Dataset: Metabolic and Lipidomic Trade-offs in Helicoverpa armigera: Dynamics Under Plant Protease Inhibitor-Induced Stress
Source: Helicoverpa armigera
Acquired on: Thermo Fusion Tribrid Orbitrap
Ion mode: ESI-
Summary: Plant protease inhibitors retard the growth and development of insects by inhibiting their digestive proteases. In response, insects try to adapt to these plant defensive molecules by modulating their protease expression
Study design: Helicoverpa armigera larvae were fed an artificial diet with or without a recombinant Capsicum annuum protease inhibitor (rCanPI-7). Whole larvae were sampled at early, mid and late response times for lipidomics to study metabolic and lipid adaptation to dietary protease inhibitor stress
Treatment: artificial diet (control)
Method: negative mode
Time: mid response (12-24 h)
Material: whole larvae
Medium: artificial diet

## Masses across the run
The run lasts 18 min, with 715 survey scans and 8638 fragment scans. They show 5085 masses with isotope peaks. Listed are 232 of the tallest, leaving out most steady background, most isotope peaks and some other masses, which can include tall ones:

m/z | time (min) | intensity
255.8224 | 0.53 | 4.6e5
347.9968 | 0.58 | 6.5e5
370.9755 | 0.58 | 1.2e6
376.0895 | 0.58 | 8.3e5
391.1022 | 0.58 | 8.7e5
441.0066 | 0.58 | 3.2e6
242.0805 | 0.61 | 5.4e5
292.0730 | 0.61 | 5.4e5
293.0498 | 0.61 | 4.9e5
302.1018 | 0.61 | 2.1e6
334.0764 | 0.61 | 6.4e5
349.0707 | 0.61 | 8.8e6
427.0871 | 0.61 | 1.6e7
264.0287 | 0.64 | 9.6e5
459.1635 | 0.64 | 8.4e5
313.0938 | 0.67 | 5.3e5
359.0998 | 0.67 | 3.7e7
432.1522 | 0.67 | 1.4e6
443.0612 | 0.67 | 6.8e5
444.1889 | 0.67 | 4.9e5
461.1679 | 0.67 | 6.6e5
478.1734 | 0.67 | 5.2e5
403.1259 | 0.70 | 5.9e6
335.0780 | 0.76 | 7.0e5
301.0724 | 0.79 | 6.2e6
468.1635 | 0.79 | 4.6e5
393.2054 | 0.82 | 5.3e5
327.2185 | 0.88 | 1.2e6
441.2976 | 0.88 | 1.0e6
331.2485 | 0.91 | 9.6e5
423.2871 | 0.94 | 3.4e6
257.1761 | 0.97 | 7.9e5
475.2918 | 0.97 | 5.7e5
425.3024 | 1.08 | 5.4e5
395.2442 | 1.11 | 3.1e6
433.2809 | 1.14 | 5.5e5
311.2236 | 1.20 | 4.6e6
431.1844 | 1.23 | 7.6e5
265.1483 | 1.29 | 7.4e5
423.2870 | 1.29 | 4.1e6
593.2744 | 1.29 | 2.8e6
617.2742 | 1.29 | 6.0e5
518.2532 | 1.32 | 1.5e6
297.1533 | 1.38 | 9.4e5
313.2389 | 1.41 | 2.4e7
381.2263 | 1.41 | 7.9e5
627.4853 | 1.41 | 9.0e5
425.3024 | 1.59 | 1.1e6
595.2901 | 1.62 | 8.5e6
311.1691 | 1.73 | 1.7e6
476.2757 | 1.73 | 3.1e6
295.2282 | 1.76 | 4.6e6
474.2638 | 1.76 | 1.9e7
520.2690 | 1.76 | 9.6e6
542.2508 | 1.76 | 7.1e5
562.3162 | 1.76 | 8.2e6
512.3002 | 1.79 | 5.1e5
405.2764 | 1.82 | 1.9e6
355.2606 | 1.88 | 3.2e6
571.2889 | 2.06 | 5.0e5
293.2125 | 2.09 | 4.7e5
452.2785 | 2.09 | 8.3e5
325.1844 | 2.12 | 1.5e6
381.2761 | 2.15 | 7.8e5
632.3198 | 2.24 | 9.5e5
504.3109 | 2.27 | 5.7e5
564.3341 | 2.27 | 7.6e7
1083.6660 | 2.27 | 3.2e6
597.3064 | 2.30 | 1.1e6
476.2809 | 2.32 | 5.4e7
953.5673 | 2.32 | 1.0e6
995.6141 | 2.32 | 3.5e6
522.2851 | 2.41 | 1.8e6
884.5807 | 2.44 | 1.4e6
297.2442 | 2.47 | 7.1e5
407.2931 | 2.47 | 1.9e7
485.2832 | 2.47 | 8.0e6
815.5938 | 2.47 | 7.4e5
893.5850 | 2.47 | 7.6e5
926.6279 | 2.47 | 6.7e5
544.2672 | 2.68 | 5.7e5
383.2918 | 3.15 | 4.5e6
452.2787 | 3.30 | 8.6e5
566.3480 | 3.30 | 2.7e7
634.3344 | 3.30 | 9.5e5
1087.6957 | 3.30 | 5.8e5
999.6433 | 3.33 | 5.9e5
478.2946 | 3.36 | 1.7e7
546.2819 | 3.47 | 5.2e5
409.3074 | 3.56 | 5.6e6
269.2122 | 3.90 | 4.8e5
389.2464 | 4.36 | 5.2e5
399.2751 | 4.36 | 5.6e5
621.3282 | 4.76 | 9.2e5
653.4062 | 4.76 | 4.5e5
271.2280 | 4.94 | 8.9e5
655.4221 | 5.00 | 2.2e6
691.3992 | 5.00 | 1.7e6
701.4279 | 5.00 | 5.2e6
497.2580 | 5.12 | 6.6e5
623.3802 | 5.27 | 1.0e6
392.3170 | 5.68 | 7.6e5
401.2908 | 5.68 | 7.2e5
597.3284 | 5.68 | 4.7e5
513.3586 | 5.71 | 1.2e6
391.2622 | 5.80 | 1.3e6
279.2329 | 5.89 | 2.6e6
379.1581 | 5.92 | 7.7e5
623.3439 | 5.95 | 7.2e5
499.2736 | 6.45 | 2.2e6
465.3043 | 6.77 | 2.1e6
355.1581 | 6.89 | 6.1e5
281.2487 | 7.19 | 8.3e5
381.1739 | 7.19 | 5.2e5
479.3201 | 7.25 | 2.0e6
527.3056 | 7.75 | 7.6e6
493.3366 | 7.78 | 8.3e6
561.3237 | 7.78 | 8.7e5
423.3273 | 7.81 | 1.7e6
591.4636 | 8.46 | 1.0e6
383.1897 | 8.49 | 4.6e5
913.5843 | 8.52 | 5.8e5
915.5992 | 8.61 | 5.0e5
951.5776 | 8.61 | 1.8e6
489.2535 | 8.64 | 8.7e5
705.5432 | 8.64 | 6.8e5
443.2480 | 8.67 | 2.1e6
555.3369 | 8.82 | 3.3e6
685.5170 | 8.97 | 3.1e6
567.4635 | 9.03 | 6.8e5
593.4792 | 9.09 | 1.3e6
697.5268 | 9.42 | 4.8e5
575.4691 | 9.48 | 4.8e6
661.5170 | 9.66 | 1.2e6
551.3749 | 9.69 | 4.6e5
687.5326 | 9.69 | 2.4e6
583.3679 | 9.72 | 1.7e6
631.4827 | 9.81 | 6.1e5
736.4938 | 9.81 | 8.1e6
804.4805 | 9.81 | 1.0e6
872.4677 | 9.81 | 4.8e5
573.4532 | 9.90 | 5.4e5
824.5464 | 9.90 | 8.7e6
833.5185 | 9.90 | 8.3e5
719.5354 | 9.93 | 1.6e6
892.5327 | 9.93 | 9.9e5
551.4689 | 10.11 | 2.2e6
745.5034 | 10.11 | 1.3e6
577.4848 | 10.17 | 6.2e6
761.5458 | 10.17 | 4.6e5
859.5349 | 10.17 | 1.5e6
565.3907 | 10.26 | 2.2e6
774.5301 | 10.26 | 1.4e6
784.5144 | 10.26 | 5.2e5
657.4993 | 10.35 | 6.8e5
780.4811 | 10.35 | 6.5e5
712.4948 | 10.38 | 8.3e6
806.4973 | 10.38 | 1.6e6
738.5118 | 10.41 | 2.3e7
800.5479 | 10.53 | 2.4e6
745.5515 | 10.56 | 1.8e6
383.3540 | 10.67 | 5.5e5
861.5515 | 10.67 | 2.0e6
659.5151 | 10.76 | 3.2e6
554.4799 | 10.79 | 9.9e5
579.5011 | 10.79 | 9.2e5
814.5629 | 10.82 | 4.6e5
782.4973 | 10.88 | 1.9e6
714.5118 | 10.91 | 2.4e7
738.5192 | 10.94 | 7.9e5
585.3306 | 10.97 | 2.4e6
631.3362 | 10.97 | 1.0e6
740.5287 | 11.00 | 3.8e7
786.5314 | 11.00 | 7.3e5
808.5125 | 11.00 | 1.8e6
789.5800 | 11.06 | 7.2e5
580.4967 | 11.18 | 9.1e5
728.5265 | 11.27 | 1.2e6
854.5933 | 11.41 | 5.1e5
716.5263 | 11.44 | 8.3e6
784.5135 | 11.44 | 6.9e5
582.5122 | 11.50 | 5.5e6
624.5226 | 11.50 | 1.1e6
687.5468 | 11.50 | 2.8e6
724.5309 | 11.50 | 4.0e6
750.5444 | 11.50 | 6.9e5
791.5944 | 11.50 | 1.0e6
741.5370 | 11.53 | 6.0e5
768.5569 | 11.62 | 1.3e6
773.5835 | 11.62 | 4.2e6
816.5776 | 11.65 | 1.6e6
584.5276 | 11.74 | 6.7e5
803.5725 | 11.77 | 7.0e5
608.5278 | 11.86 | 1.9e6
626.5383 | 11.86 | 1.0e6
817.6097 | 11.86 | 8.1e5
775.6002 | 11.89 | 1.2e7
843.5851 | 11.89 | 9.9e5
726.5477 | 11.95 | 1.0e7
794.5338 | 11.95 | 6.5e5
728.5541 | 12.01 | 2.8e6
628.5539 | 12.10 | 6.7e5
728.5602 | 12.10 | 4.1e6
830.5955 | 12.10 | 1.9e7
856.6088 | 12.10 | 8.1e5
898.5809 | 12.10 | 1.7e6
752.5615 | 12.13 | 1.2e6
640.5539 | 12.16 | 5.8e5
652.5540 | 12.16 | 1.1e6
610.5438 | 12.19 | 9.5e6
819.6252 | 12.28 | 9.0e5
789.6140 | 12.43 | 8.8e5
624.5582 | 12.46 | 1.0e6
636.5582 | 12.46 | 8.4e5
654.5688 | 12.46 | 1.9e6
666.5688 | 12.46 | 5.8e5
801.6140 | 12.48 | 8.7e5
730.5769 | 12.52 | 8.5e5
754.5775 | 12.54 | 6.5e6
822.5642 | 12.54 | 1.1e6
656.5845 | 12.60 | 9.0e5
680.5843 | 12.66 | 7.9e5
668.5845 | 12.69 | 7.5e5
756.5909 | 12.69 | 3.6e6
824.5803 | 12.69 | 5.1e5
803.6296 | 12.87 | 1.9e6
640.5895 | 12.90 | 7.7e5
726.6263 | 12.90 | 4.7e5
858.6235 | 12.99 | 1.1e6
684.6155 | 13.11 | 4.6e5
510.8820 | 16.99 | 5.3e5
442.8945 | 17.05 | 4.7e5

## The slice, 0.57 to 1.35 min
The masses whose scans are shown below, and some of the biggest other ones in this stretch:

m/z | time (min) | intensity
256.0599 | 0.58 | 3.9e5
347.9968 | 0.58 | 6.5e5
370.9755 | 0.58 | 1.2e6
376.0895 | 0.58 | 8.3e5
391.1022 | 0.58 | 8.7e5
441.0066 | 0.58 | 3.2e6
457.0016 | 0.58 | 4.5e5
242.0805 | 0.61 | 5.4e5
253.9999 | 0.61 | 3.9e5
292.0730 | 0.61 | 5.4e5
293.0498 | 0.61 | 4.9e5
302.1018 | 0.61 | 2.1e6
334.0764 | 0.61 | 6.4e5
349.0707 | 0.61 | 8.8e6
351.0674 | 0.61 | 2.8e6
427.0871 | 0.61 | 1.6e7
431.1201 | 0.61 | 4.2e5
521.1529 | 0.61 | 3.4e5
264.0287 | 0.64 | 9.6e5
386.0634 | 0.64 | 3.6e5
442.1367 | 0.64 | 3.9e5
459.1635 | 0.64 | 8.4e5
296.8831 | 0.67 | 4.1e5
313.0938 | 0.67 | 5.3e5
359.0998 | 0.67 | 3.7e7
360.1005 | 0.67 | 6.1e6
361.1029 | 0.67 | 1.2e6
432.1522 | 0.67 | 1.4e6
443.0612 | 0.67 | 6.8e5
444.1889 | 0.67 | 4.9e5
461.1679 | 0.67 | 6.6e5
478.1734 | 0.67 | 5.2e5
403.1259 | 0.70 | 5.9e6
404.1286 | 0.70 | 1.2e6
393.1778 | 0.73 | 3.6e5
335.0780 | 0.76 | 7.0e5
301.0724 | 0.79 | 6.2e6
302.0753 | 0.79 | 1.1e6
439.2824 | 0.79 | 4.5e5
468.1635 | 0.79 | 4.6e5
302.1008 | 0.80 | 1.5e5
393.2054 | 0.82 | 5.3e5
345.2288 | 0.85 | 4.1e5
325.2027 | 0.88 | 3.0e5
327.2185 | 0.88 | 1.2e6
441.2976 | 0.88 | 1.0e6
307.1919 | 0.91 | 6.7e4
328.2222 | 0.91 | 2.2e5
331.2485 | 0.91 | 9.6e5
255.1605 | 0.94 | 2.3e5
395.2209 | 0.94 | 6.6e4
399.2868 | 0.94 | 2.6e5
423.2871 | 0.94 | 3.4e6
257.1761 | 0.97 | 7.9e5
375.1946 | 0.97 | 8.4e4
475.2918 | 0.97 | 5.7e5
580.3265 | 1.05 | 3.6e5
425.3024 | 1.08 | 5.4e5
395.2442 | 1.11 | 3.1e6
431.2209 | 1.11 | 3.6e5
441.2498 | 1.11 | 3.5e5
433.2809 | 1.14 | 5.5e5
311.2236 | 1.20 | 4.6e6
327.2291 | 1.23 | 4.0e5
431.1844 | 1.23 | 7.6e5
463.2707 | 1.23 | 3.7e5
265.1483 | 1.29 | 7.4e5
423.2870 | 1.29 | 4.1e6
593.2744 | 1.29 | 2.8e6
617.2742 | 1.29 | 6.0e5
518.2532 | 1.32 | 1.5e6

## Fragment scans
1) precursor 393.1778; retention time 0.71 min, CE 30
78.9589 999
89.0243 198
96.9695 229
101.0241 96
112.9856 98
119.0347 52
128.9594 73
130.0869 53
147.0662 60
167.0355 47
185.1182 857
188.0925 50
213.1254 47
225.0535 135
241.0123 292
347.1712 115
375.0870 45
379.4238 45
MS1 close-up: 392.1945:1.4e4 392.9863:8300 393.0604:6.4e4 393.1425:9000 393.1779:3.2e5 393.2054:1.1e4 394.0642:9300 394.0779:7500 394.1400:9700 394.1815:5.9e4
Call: Best ion formula, uncertain: C17H29O10-. Some main peaks are unassigned, so the spectrum may be mixed.

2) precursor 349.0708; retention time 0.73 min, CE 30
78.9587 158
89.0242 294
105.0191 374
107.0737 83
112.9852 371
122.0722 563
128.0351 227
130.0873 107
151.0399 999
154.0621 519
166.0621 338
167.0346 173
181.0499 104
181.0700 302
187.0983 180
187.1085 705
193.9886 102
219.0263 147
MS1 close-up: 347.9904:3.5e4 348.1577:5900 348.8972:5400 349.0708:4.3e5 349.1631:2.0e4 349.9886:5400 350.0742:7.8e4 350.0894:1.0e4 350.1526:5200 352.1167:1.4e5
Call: Best ion formula, uncertain: C14H18ClO8-. This scan alone may not settle the call.

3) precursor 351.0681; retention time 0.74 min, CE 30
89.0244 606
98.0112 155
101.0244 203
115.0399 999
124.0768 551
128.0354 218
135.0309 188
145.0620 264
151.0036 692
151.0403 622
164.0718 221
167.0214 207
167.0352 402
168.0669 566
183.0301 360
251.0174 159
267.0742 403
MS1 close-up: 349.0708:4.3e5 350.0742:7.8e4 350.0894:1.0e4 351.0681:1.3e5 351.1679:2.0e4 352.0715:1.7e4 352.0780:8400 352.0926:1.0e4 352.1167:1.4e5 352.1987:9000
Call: No confident formula. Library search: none.

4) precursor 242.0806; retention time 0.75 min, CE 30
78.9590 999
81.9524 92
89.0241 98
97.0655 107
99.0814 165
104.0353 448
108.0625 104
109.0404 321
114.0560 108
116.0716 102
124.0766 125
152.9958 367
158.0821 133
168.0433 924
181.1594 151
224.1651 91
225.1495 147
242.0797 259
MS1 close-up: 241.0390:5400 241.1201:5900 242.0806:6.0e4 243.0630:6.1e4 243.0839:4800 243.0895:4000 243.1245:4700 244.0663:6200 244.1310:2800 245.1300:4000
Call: Best ion formula, uncertain: C7H17NO6P-. Estimated probability 0.61.
Assigned peaks:
- m/z 78.9590 O3P-
- m/z 89.0241 C3H5O3-
- m/z 97.0655 C6H9O-
- m/z 99.0814 C6H11O-
- m/z 104.0353 C3H6NO3-
- m/z 114.0560 C5H8NO2-
- m/z 116.0716 C5H10NO2-
- m/z 124.0766 C7H10NO-
- m/z 152.9958 C3H6O5P-
- m/z 158.0821 C7H12NO3-
- m/z 168.0433 C4H11NO4P-
- m/z 242.0797 C7H17NO6P- (precursor)

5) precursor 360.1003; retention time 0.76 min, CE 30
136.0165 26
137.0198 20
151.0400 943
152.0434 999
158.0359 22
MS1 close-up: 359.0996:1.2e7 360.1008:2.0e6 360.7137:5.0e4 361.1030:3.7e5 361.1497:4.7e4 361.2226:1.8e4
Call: The ion is C15H19O10-. What was isolated is the M+1 isotope of that ion.

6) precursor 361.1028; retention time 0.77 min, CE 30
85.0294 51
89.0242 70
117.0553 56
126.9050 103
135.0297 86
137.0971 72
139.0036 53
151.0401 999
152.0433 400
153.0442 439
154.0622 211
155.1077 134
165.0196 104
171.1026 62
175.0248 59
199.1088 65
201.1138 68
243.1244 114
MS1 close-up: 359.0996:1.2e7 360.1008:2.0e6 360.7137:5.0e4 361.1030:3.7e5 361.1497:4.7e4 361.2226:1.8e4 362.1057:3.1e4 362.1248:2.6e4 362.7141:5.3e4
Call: No confident formula. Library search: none.

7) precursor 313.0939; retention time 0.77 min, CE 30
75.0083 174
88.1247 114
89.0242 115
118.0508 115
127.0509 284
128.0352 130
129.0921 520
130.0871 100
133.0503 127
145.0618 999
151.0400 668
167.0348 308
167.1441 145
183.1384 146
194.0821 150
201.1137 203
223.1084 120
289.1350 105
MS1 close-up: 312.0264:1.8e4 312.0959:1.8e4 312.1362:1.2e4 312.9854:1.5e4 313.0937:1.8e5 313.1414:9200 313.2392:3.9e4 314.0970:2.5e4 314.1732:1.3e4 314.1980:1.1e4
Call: The ion is C14H17O8-. This ion alone may not settle the call.

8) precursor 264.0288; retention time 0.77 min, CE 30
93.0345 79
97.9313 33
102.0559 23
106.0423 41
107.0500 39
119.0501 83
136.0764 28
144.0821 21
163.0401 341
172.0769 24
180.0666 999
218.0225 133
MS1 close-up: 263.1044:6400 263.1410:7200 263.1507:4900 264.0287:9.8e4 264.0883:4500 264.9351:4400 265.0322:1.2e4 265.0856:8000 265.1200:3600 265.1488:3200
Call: Precursor loses CH2O2 to 218.0225. Candidate ion formulas, none certain: C9H11ClNO6- 0.33. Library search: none.

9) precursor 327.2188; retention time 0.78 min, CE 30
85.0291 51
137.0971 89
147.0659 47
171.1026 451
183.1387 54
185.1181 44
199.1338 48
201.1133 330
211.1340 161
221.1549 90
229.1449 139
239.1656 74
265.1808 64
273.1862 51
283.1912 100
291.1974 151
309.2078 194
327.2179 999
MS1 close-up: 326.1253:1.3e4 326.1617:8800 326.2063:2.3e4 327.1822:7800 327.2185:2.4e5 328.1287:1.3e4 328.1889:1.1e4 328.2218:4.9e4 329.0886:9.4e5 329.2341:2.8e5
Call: Tentatively the lipid FA 18:2;O3 (C18H32O5, [M-H]-). Estimated probability 0.50.
Assigned peaks:
- m/z 85.0291 C4H5O2-
- m/z 137.0971 C9H13O-
- m/z 147.0659 C6H11O4-
- m/z 171.1026 C9H15O3-
- m/z 183.1387 C11H19O2-
- m/z 185.1181 C10H17O3-
- m/z 199.1338 C11H19O3-
- m/z 201.1133 C10H17O4-
- m/z 211.1340 C12H19O3-
- m/z 221.1549 C14H21O2-
- m/z 229.1449 C12H21O4-
- m/z 239.1656 C14H23O3-
- m/z 265.1808 C16H25O3-
- m/z 273.1862 C18H25O2-
- m/z 283.1912 C16H27O4-
- m/z 291.1974 C18H27O3-
- m/z 309.2078 C18H29O4-
- m/z 327.2179 C18H31O5- (precursor)

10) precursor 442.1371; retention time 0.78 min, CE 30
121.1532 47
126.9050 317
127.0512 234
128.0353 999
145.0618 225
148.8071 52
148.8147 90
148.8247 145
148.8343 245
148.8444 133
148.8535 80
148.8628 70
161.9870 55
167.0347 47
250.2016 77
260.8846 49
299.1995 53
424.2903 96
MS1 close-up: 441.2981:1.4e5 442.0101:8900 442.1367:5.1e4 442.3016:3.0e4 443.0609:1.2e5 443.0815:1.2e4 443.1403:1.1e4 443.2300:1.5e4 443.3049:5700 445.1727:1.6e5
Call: No confident formula. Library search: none.

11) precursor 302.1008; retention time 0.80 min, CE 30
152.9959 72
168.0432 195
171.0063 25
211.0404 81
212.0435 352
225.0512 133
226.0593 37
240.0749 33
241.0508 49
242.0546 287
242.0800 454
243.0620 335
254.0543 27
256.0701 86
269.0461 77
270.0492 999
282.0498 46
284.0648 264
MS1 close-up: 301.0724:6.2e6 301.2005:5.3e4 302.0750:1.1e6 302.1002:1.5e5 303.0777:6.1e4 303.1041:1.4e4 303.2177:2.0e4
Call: Best ion formula, uncertain: C9H21NO8P-. The spectrum may be mixed.

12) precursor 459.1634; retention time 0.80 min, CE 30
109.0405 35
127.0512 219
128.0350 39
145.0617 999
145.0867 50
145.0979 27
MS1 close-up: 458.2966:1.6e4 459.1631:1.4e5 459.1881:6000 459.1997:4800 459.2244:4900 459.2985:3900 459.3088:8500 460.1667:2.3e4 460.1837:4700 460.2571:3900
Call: Candidate ion formulas, none certain: C19H27N2O11- 0.29. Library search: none.

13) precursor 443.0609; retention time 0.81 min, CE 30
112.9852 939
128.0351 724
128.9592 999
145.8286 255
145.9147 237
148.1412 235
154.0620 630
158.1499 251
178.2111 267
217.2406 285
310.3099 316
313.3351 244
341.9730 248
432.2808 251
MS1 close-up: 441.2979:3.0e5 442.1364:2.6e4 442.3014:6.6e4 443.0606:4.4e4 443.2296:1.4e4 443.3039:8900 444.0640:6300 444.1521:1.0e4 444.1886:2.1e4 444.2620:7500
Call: No confident formula. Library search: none. The spectrum may be mixed.

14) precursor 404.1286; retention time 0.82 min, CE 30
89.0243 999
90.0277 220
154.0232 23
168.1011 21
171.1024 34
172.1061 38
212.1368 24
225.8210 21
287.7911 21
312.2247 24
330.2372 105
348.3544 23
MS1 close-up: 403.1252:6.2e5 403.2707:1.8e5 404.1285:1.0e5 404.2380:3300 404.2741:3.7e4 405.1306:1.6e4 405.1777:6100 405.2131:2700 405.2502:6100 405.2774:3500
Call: The ion is C17H23O11-. What was isolated is the M+1 isotope of that ion. Estimated probability 0.91.

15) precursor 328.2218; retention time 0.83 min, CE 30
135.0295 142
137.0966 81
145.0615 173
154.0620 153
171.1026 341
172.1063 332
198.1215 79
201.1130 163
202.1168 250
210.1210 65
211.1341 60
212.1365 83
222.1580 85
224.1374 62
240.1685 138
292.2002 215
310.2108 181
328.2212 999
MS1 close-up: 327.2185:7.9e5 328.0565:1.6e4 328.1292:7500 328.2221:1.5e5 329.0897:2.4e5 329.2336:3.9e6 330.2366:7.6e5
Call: The ion is C18H31O5-. What was isolated is the M+1 isotope of that ion.

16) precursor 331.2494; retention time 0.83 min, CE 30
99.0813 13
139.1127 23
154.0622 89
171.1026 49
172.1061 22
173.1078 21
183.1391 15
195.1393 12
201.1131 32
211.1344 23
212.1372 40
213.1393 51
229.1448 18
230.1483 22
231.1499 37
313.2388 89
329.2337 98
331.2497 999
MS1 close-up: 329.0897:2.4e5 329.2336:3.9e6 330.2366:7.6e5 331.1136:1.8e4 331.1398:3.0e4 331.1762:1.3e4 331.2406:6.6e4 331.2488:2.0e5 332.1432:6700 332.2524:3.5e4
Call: The ion is C18H35O5-.

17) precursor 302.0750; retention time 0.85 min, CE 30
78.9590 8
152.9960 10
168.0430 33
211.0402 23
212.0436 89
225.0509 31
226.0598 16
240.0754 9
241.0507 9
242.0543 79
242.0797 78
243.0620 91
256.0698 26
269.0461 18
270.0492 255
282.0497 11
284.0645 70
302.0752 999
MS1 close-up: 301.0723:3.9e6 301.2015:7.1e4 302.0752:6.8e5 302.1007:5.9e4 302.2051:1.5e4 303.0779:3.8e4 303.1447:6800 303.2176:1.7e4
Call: The ion is C16H13O6-. What was isolated is the M+1 isotope of that ion.

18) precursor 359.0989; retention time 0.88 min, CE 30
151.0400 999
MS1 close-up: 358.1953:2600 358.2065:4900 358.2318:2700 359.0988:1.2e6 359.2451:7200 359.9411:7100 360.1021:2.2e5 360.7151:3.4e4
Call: Tentatively COC(=O)c1ccc(OC2OC(CO)C(O)C(O)C2O)cc1 or a related isomer (C14H18O8, [M+HCOO]-). Estimated probability 0.66. Likely class: Organooxygen compounds.
Assigned peaks:
- m/z 151.0400 C8H7O3-

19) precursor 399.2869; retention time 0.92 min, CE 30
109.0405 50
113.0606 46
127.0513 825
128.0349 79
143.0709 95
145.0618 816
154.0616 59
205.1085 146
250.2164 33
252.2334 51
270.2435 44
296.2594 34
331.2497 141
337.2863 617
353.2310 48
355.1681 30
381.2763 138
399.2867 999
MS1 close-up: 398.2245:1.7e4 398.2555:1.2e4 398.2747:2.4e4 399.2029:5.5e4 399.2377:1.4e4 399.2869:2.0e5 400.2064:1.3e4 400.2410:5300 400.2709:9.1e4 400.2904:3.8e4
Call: C21H39N2O5-; most likely C21H40N2O5 as [M-H]-. No structure assigned. Estimated probability 0.99. Likely class: Carboxylic acids and derivatives.
Possible structures for C21H40N2O5 [M-H]- (probability):
- NC(=O)CCC(NC(=O)CCCCCCCCCCCCCCCO)C(=O)O (in silico): 0.05
- CCCCCCCCC(O)CCCCCCC(=O)NC(CCC(N)=O)C(=O)O (in silico): 0.04
- CCCCCCC(O)CCCCCCCCC(=O)NC(CCC(N)=O)C(=O)O (in silico): 0.03
- none of these: 0.88
Assigned peaks:
- m/z 109.0405 C5H5N2O-
- m/z 113.0606 C6H9O2-
- m/z 127.0513 C5H7N2O2-
- m/z 128.0349 C5H6NO3-
- m/z 143.0709 C7H11O3-
- m/z 145.0618 C5H9N2O3-
- m/z 205.1085 C9H17O5-
- m/z 252.2334 C16H30NO-
- m/z 270.2435 C16H32NO2-
- m/z 296.2594 C18H34NO2-
- m/z 331.2497 C18H35O5-
- m/z 337.2863 C20H37N2O2-
- m/z 381.2763 C21H37N2O4-
- m/z 399.2867 C21H39N2O5- (precursor)

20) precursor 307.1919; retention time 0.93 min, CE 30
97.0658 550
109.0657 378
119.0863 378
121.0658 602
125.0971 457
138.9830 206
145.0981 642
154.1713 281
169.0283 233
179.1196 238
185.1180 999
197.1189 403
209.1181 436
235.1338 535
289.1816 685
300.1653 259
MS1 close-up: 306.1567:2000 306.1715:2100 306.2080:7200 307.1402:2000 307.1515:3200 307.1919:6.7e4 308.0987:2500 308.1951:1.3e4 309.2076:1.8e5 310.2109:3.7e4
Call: C18H27O4-; most likely C18H28O4 as [M-H]-. No structure assigned. Estimated probability 0.91.
Possible structures for C18H28O4 [M-H]- (probability):
- CC=C1C(=O)C=CC1CCC(O)CCCCCCCC(=O)O: 0.16
- none of these: 0.84
Assigned peaks:
- m/z 97.0658 C6H9O-
- m/z 109.0657 C7H9O-
- m/z 119.0863 C9H11-
- m/z 121.0658 C8H9O-
- m/z 125.0971 C8H13O-
- m/z 185.1180 C10H17O3-
- m/z 197.1189 C11H17O3-
- m/z 209.1181 C12H17O3-
- m/z 235.1338 C14H19O3-
- m/z 289.1816 C18H25O3-

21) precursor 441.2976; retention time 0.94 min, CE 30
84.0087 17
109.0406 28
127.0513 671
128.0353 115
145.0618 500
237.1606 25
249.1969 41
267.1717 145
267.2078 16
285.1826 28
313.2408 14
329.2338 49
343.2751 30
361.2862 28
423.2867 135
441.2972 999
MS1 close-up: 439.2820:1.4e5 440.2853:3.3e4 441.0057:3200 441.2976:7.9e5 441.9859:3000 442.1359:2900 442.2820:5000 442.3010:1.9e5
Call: C23H41N2O6-; most likely C23H42N2O6 as [M-H]-. No structure assigned. Estimated probability 0.98.
Assigned peaks:
- m/z 109.0406 C5H5N2O-
- m/z 127.0513 C5H7N2O2-
- m/z 128.0353 C5H6NO3-
- m/z 145.0618 C5H9N2O3-
- m/z 249.1969 C15H25N2O-
- m/z 267.1717 C14H23N2O3-
- m/z 285.1826 C14H25N2O4-
- m/z 329.2338 C18H33O5-
- m/z 343.2751 C22H35N2O-
- m/z 361.2862 C22H37N2O2-
- m/z 423.2867 C23H39N2O5-
- m/z 441.2972 C23H41N2O6- (precursor)

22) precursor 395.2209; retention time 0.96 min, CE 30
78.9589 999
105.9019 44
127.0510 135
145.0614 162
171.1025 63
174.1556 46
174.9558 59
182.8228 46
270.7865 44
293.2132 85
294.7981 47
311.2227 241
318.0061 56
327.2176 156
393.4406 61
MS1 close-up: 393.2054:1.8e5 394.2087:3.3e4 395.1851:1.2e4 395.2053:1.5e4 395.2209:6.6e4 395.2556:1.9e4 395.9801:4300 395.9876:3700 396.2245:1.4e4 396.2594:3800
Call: C18H36O7P-; most likely C18H37O7P as [M-H]-. No structure assigned. Estimated probability 0.92.
Possible structures for C18H37O7P [M-H]- (probability):
- phosphonooxy-(10S)-hydroxyoctadecanoate, CCCCCCCCC(O)C(CCCCCCCC(=O)O)OP(=O)(O)O: 0.39
- 9-hydroxy-10-phosphonooxyoctadecanoic acid, CCCCCCCCC(OP(=O)(O)O)C(O)CCCCCCCC(=O)O: 0.06
- phosphono 12-hydroxyoctadecaneperoxoate, CCCCCCC(O)CCCCCCCCCCC(=O)OOP(=O)(O)O: 0.03
- none of these: 0.52
Assigned peaks:
- m/z 78.9589 O3P-
- m/z 171.1025 C9H15O3-
- m/z 293.2132 C18H29O3-
- m/z 311.2227 C18H31O4-

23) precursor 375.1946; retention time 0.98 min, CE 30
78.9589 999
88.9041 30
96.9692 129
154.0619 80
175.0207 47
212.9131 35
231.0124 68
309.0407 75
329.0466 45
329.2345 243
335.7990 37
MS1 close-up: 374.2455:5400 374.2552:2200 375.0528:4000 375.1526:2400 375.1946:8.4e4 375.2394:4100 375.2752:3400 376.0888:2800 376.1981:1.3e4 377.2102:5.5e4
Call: C18H32O6P-; most likely C18H33O6P as [M-H]-. No structure assigned. Estimated probability 0.91.
Assigned peaks:
- m/z 78.9589 O3P-
- m/z 96.9692 H2O4P-

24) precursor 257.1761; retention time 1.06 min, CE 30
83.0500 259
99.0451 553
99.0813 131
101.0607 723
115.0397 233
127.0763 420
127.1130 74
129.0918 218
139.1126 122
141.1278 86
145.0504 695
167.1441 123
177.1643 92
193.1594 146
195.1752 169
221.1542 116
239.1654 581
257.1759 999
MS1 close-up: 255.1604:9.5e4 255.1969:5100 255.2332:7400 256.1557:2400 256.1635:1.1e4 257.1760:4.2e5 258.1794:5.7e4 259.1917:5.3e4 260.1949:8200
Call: The ion is C14H25O4-. Estimated probability 1.00. Likely class: Fatty Acyls.
Assigned peaks:
- m/z 83.0500 C5H7O-
- m/z 99.0451 C5H7O2-
- m/z 99.0813 C6H11O-
- m/z 101.0607 C5H9O2-
- m/z 115.0397 C5H7O3-
- m/z 127.0763 C7H11O2-
- m/z 127.1130 C8H15O-
- m/z 129.0918 C7H13O2-
- m/z 139.1126 C9H15O-
- m/z 141.1278 C9H17O-
- m/z 145.0504 C6H9O4-
- m/z 167.1441 C11H19O-
- m/z 177.1643 C13H21-
- m/z 193.1594 C13H21O-
- m/z 195.1752 C13H23O-
- m/z 221.1542 C14H21O2-
- m/z 239.1654 C14H23O3-
- m/z 257.1759 C14H25O4- (precursor)

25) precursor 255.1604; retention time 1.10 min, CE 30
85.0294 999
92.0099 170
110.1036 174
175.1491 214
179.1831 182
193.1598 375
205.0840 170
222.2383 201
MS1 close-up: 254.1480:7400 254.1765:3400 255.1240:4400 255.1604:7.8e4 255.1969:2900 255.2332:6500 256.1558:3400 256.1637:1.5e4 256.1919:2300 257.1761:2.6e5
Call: The ion is C14H23O4-. Estimated probability 0.95.
Possible structures for C14H24O4 [M-H]- (probability):
- CC(C)C1CCC(CO)CC1C=C(CO)C(=O)O: 0.12
- none of these: 0.88
Assigned peaks:
- m/z 85.0294 C4H5O2-
- m/z 175.1491 C13H19-
- m/z 193.1598 C13H21O-

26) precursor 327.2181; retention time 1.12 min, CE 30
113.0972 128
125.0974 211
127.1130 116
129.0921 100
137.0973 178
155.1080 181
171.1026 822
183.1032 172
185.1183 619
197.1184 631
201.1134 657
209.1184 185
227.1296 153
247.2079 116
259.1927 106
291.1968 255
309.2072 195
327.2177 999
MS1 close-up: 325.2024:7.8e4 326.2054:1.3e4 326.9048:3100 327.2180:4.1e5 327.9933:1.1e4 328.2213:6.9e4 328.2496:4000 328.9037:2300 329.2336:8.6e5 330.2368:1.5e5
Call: C18H31O5-; most likely C18H32O5 as [M-H]-. No structure assigned. Estimated probability 0.97.
Assigned peaks:
- m/z 113.0972 C7H13O-
- m/z 125.0974 C8H13O-
- m/z 127.1130 C8H15O-
- m/z 129.0921 C7H13O2-
- m/z 137.0973 C9H13O-
- m/z 155.1080 C9H15O2-
- m/z 171.1026 C9H15O3-
- m/z 183.1032 C10H15O3-
- m/z 185.1183 C10H17O3-
- m/z 197.1184 C11H17O3-
- m/z 201.1134 C10H17O4-
- m/z 209.1184 C12H17O3-
- m/z 227.1296 C12H19O4-
- m/z 247.2079 C17H27O-
- m/z 259.1927 C14H27O4-
- m/z 291.1968 C18H27O3-
- m/z 309.2072 C18H29O4-
- m/z 327.2177 C18H31O5- (precursor)

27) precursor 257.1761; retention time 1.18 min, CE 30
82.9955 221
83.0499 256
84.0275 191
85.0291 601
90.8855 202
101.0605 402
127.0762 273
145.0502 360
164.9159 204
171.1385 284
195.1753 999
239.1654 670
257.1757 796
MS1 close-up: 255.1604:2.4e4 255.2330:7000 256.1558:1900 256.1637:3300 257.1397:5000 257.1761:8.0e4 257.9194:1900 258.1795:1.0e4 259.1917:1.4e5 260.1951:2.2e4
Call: The ion is C14H25O4-. Estimated probability 1.00. Likely class: Fatty Acyls.
Assigned peaks:
- m/z 83.0499 C5H7O-
- m/z 85.0291 C4H5O2-
- m/z 101.0605 C5H9O2-
- m/z 127.0762 C7H11O2-
- m/z 145.0502 C6H9O4-
- m/z 171.1385 C10H19O2-
- m/z 195.1753 C13H23O-
- m/z 239.1654 C14H23O3-
- m/z 257.1757 C14H25O4- (precursor)

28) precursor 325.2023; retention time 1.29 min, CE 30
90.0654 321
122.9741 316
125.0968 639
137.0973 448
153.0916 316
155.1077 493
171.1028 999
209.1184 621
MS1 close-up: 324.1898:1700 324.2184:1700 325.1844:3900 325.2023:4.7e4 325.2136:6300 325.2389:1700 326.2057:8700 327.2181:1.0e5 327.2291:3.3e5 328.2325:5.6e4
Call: The ion is C18H29O5-. Estimated probability 1.00.
Assigned peaks:
- m/z 125.0968 C8H13O-
- m/z 137.0973 C9H13O-
- m/z 153.0916 C9H13O2-
- m/z 155.1077 C9H15O2-
- m/z 171.1028 C9H15O3-
- m/z 209.1184 C12H17O3-

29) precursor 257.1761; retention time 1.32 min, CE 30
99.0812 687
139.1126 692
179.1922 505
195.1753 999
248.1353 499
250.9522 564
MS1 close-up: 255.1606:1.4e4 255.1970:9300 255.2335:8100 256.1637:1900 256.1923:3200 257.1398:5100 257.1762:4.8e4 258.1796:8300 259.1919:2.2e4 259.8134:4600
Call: The ion is C14H25O4-. Estimated probability 0.96.
Assigned peaks:
- m/z 99.0812 C6H11O-
- m/z 139.1126 C9H15O-
- m/z 195.1753 C13H23O-

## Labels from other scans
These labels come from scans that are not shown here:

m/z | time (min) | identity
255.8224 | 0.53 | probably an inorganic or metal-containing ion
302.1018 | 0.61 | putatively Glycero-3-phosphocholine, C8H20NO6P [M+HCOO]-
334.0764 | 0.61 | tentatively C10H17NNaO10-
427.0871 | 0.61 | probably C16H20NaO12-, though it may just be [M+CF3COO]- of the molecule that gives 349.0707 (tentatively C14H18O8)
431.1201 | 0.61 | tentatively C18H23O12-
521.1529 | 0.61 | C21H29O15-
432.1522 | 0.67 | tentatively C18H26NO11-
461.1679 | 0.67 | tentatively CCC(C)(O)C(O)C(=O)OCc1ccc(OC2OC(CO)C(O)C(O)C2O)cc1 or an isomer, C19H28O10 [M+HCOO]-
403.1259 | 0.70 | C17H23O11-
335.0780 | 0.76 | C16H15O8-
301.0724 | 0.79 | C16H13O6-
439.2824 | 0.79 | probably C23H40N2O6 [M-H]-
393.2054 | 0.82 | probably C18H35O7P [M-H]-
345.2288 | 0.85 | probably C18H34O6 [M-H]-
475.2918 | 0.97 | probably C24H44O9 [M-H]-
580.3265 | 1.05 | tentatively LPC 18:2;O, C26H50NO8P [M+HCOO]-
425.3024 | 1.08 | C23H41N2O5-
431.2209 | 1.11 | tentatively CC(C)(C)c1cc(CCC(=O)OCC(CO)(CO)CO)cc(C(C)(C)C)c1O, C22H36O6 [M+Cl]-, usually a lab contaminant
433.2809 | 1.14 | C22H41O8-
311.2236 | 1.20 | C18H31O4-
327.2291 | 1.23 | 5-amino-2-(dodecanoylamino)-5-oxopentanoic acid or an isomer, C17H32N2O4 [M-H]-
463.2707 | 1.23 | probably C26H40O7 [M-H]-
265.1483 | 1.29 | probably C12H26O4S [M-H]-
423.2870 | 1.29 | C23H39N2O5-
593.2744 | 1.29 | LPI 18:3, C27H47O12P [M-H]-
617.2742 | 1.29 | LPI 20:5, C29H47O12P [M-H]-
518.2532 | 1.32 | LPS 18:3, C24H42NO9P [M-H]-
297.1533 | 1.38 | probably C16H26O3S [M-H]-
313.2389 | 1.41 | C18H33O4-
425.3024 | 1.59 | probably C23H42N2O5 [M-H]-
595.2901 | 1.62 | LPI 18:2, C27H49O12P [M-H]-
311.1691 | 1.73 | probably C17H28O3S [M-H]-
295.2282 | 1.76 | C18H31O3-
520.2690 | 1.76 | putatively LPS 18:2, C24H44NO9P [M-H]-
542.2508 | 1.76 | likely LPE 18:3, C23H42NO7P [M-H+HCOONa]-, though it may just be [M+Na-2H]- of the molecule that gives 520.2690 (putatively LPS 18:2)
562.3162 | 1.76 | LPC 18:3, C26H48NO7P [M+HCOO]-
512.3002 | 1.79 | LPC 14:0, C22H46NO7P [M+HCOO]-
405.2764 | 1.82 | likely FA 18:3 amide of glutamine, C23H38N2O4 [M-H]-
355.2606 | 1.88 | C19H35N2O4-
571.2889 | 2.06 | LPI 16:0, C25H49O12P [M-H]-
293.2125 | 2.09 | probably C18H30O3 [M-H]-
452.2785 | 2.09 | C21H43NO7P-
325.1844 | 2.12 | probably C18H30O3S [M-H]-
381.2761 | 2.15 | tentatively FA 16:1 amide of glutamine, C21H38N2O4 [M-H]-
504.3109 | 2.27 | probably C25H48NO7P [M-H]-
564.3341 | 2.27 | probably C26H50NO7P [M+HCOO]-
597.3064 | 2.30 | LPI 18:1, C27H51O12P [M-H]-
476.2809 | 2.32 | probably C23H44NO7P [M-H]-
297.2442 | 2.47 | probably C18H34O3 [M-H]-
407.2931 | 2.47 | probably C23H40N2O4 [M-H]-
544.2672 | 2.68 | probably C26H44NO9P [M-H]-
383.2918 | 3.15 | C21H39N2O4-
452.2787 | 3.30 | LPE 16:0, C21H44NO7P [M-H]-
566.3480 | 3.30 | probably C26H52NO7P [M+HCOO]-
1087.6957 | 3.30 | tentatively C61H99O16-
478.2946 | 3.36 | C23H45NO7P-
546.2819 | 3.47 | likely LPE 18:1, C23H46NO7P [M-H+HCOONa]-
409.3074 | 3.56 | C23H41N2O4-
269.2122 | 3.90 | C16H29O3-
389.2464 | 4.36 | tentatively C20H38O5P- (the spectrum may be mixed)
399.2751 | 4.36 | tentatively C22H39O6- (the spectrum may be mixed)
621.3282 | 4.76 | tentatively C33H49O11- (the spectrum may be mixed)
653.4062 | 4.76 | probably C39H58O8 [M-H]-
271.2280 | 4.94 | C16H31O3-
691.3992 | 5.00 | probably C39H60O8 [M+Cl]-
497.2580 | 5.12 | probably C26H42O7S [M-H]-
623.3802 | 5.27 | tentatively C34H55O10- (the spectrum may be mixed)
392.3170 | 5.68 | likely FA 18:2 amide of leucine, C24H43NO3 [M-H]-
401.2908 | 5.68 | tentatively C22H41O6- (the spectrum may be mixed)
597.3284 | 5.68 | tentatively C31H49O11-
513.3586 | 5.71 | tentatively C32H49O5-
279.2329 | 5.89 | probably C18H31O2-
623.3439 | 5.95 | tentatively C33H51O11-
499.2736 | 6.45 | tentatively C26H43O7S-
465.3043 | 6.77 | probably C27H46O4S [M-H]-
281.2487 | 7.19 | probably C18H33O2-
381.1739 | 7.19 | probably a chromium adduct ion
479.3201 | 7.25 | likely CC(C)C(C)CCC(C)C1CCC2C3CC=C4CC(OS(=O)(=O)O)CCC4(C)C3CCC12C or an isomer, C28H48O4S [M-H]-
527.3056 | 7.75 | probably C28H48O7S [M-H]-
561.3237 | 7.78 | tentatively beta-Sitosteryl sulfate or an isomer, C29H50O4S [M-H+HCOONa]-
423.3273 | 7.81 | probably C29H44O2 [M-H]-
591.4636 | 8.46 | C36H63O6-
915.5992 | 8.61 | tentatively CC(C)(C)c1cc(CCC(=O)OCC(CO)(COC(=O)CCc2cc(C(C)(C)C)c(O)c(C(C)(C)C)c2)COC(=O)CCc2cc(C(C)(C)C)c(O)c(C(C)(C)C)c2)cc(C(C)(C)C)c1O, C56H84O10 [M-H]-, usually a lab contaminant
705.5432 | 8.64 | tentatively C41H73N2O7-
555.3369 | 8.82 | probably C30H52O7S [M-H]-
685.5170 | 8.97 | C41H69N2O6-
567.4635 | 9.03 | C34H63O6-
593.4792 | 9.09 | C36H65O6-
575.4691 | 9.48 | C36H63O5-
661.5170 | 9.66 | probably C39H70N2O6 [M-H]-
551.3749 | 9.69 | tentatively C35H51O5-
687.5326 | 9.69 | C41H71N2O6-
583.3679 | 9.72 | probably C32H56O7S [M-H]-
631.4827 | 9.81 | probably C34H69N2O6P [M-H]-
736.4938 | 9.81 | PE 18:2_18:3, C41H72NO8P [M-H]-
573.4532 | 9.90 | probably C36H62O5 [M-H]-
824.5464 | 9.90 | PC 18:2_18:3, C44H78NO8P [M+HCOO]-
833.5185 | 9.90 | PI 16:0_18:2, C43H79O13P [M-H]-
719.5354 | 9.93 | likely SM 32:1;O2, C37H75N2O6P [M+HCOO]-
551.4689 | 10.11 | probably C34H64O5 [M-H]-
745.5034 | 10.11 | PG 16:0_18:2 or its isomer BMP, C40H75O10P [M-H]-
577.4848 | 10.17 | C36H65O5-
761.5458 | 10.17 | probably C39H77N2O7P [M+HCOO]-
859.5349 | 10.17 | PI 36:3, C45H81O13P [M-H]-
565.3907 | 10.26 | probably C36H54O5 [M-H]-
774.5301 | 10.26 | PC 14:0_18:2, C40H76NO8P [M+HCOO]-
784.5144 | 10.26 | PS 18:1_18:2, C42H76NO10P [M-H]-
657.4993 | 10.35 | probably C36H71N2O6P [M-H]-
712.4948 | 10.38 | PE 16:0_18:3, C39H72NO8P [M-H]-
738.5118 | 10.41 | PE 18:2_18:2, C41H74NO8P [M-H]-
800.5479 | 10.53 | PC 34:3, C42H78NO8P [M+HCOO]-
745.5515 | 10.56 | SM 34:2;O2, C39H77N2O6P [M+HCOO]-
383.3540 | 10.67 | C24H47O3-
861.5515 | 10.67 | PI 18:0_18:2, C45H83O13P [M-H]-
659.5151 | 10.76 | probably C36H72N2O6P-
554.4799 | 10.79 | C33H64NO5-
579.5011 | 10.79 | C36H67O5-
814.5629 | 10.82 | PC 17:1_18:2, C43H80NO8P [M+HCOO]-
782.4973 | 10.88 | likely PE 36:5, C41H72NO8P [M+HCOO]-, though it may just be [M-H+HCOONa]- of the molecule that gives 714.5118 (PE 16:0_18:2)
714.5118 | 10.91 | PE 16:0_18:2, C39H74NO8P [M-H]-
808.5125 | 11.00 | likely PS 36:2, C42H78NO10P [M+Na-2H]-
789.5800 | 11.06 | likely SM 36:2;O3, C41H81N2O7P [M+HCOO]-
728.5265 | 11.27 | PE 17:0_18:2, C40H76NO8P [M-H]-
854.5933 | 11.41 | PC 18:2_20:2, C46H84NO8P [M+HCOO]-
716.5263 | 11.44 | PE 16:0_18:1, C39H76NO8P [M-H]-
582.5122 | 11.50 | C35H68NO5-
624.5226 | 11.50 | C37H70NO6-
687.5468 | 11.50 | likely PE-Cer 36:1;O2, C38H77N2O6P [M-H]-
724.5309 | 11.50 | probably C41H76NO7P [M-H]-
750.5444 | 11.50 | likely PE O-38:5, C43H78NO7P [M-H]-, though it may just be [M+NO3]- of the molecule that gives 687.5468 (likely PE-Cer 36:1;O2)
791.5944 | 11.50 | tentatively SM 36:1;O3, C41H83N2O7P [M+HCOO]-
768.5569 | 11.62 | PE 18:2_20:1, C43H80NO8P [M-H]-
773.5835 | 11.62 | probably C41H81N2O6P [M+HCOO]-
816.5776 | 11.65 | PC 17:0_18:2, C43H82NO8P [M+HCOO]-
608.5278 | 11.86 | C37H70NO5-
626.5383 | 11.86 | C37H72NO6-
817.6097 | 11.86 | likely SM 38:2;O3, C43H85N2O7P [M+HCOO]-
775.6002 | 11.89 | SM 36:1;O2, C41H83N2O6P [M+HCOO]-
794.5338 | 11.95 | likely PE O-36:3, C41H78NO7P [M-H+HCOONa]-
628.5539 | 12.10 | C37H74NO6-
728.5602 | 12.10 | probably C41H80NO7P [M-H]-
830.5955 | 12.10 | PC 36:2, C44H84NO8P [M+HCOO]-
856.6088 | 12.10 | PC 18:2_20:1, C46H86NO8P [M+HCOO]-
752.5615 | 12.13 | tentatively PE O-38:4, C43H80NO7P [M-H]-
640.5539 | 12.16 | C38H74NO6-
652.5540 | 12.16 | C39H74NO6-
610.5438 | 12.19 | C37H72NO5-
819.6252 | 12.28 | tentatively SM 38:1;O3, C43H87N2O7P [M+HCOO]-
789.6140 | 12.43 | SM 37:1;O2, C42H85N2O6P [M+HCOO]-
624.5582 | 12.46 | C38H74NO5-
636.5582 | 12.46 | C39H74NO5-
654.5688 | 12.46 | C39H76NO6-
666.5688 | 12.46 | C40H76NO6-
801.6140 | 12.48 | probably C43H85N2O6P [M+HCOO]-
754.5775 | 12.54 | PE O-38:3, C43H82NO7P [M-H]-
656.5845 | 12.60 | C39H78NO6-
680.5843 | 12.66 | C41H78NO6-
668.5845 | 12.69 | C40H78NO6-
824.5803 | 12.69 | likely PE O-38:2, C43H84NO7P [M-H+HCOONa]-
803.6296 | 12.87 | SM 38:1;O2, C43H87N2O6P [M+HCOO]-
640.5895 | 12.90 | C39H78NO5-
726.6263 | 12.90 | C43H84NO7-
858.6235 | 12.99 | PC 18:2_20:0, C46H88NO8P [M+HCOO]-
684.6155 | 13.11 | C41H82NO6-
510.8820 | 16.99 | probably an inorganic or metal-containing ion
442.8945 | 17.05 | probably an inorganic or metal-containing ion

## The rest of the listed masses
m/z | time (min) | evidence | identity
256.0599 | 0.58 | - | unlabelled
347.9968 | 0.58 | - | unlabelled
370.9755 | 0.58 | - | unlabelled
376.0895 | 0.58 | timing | probably [M+NO3]- of the molecule that gives 349.0707 (tentatively C14H18O8)
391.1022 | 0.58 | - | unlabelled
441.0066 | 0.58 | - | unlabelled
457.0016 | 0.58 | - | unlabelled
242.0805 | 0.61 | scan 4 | tentatively C7H17NO6P-
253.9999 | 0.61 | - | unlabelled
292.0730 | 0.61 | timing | probably [M+Cl]- of the molecule that gives 302.1018 (putatively Glycero-3-phosphocholine)
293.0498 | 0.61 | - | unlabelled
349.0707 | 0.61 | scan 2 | tentatively C14H18ClO8-, which with 376.0895 fits [M+Cl]- of C14H18O8
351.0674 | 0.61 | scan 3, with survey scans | probably an isotope peak of 349.0707
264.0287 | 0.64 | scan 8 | unlabelled
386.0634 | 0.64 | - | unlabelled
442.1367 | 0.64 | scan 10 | unlabelled
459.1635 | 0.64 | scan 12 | unlabelled
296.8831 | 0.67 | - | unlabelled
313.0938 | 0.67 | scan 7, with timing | probably [M-H]- of the molecule that gives 359.0998 (tentatively COC(=O)c1ccc(OC2OC(CO)C(O)C(O)C2O)cc1 or an isomer)
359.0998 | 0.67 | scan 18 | tentatively COC(=O)c1ccc(OC2OC(CO)C(O)C(O)C2O)cc1 or an isomer, C14H18O8 [M+HCOO]-
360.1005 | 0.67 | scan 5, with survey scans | probably an isotope peak of 359.0998
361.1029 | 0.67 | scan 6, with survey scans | probably an isotope peak of 359.0998
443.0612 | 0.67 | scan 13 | unlabelled
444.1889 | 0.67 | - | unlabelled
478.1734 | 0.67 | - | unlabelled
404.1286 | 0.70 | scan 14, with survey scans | probably an isotope peak of 403.1259
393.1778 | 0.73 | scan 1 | tentatively C17H29O10- (the spectrum may be mixed)
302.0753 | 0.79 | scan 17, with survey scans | probably an isotope peak of 301.0724
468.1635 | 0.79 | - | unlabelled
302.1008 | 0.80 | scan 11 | tentatively C9H21NO8P- (the spectrum may be mixed)
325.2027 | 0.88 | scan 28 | C18H29O5-
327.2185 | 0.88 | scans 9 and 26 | tentatively FA 18:2;O3, C18H32O5 [M-H]-
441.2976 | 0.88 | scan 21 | probably C23H42N2O6 [M-H]-
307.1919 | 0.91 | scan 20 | probably C18H28O4 [M-H]-
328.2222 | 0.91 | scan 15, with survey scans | probably an isotope peak of 327.2185
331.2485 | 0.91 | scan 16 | probably C18H35O5-
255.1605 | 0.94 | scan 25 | C14H23O4-
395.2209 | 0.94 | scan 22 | probably C18H37O7P [M-H]-
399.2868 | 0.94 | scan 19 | probably C21H40N2O5 [M-H]-
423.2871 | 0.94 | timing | probably [M-H-H2O]- of the molecule that gives 441.2976 (C23H42N2O6)
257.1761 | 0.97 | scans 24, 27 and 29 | C14H25O4-
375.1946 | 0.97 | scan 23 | probably C18H33O6P [M-H]-
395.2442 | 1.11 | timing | probably [M-H]- of the molecule that gives 431.2209 (C22H36O6), usually a lab contaminant
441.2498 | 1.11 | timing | probably [M+HCOO]- of the molecule that gives 431.2209 (C22H36O6), usually a lab contaminant
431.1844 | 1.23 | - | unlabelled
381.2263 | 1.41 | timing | probably [M-H+HCOONa]- of the molecule that gives 313.2389 (C18H34O4)
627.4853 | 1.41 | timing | probably [2M-H]- of the molecule that gives 313.2389 (C18H34O4)
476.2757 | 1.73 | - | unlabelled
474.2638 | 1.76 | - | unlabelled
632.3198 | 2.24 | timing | probably [M+HCOO+HCOONa]- of the molecule that gives 564.3341 (C26H50NO7P)
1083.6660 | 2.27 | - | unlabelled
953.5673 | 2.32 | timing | probably [2M-H]- of the molecule that gives 476.2809 (C23H44NO7P)
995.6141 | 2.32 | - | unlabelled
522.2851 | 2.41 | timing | probably [M+HCOO]- of the molecule that gives 476.2809 (C23H44NO7P)
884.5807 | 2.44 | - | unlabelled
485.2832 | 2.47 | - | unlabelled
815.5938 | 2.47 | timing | probably [2M-H]- of the molecule that gives 407.2931 (C23H40N2O4)
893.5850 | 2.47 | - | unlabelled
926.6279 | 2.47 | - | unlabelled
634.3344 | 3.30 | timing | probably [M+HCOO+HCOONa]- of the molecule that gives 566.3480 (C26H52NO7P)
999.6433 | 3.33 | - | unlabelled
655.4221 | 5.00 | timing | probably [M-H]- of the molecule that gives 691.3992 (C39H60O8)
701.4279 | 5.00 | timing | probably [M+HCOO]- of the molecule that gives 691.3992 (C39H60O8)
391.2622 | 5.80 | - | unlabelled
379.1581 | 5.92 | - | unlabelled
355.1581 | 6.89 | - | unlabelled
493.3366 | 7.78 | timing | probably [M-H]- of the molecule that gives 561.3237 (tentatively beta-Sitosteryl sulfate or an isomer)
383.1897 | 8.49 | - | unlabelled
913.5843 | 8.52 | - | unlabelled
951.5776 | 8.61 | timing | probably [M+Cl]- of the molecule that gives 915.5992 (C56H84O10), usually a lab contaminant
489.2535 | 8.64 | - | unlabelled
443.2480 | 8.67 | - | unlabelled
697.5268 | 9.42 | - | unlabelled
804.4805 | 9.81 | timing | probably [M-H+HCOONa]- of the molecule that gives 736.4938 (PE 18:2_18:3)
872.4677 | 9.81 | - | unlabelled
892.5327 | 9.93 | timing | probably [M+HCOO+HCOONa]- of the molecule that gives 824.5464 (PC 18:2_18:3)
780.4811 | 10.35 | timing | probably [M-H+HCOONa]- of the molecule that gives 712.4948 (PE 16:0_18:3)
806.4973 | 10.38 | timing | probably [M-H+HCOONa]- of the molecule that gives 738.5118 (PE 18:2_18:2)
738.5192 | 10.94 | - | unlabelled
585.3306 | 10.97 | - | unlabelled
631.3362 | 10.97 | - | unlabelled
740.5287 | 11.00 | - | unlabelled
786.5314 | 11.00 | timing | probably [M-H]- of the molecule that gives 808.5125 (likely PS 36:2)
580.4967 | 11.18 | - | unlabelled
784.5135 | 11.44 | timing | probably [M-H+HCOONa]- of the molecule that gives 716.5263 (PE 16:0_18:1)
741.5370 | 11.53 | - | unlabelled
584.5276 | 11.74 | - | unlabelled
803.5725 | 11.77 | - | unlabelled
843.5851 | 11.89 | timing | probably [M+HCOO+HCOONa]- of the molecule that gives 775.6002 (SM 36:1;O2)
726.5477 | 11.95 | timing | probably [M-H]- of the molecule that gives 794.5338 (likely PE O-36:3)
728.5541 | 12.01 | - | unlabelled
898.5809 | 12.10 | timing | probably [M+HCOO+HCOONa]- of the molecule that gives 830.5955 (PC 36:2)
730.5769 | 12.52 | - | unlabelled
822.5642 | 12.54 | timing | probably [M-H+HCOONa]- of the molecule that gives 754.5775 (PE O-38:3)
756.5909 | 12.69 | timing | probably [M-H]- of the molecule that gives 824.5803 (likely PE O-38:2)

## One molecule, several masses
- At 0.61 min, 2 masses probably come from one molecule, putatively Glycero-3-phosphocholine (C8H20NO6P): 302.1018 [M+HCOO]- and 292.0730 [M+Cl]-.
- At 0.61 min, 2 masses probably come from one molecule, C14H18O8: 349.0707 [M+Cl]- and 376.0895 [M+NO3]-.
- At 0.67 min, 2 masses probably come from one molecule, tentatively COC(=O)c1ccc(OC2OC(CO)C(O)C(O)C2O)cc1 or an isomer (C14H18O8): 359.0998 [M+HCOO]- and 313.0938 [M-H]-.
- At 0.88 min, 2 masses probably come from one molecule, C23H42N2O6: 441.2976 [M-H]- and 423.2871 [M-H-H2O]-.
- At 1.11 min, 3 masses probably come from one molecule, tentatively CC(C)(C)c1cc(CCC(=O)OCC(CO)(CO)CO)cc(C(C)(C)C)c1O (C22H36O6), usually a lab contaminant: 431.2209 [M+Cl]-, 395.2442 [M-H]- and 441.2498 [M+HCOO]-.
- At 1.41 min, 3 masses probably come from one molecule, C18H34O4: 313.2389 [M-H]-, 381.2263 [M-H+HCOONa]- and 627.4853 [2M-H]-.
- At 2.27 min, 2 masses probably come from one molecule, C26H50NO7P: 564.3341 [M+HCOO]- and 632.3198 [M+HCOO+HCOONa]-.
- At 2.32 min, 3 masses probably come from one molecule, C23H44NO7P: 476.2809 [M-H]-, 522.2851 [M+HCOO]- and 953.5673 [2M-H]-.
- At 2.47 min, 2 masses probably come from one molecule, C23H40N2O4: 407.2931 [M-H]- and 815.5938 [2M-H]-.
- At 3.30 min, 2 masses probably come from one molecule, C26H52NO7P: 566.3480 [M+HCOO]- and 634.3344 [M+HCOO+HCOONa]-.
- At 5.00 min, 3 masses probably come from one molecule, C39H60O8: 691.3992 [M+Cl]-, 655.4221 [M-H]- and 701.4279 [M+HCOO]-.
- At 7.78 min, 2 masses probably come from one molecule, tentatively beta-Sitosteryl sulfate or an isomer (C29H50O4S): 561.3237 [M-H+HCOONa]- and 493.3366 [M-H]-.
- At 8.61 min, 2 masses probably come from one molecule, tentatively CC(C)(C)c1cc(CCC(=O)OCC(CO)(COC(=O)CCc2cc(C(C)(C)C)c(O)c(C(C)(C)C)c2)COC(=O)CCc2cc(C(C)(C)C)c(O)c(C(C)(C)C)c2)cc(C(C)(C)C)c1O (C56H84O10), usually a lab contaminant: 915.5992 [M-H]- and 951.5776 [M+Cl]-.
- At 9.81 min, 2 masses probably come from one molecule, PE 18:2_18:3 (C41H72NO8P): 736.4938 [M-H]- and 804.4805 [M-H+HCOONa]-.
- At 9.90 min, 2 masses probably come from one molecule, PC 18:2_18:3 (C44H78NO8P): 824.5464 [M+HCOO]- and 892.5327 [M+HCOO+HCOONa]-.
- At 10.38 min, 2 masses probably come from one molecule, PE 16:0_18:3 (C39H72NO8P): 712.4948 [M-H]- and 780.4811 [M-H+HCOONa]-.
- At 10.41 min, 2 masses probably come from one molecule, PE 18:2_18:2 (C41H74NO8P): 738.5118 [M-H]- and 806.4973 [M-H+HCOONa]-.
- At 11.00 min, 2 masses probably come from one molecule, likely PS 36:2 (C42H78NO10P): 808.5125 [M+Na-2H]- and 786.5314 [M-H]-.
- At 11.44 min, 2 masses probably come from one molecule, PE 16:0_18:1 (C39H76NO8P): 716.5263 [M-H]- and 784.5135 [M-H+HCOONa]-.
- At 11.89 min, 2 masses probably come from one molecule, SM 36:1;O2 (C41H83N2O6P): 775.6002 [M+HCOO]- and 843.5851 [M+HCOO+HCOONa]-.
- At 11.95 min, 2 masses probably come from one molecule, likely PE O-36:3 (C41H78NO7P): 794.5338 [M-H+HCOONa]- and 726.5477 [M-H]-.
- At 12.10 min, 2 masses probably come from one molecule, PC 36:2 (C44H84NO8P): 830.5955 [M+HCOO]- and 898.5809 [M+HCOO+HCOONa]-.
- At 12.54 min, 2 masses probably come from one molecule, PE O-38:3 (C43H82NO7P): 754.5775 [M-H]- and 822.5642 [M-H+HCOONa]-.
- At 12.69 min, 2 masses probably come from one molecule, likely PE O-38:2 (C43H84NO7P): 824.5803 [M-H+HCOONa]- and 756.5909 [M-H]-.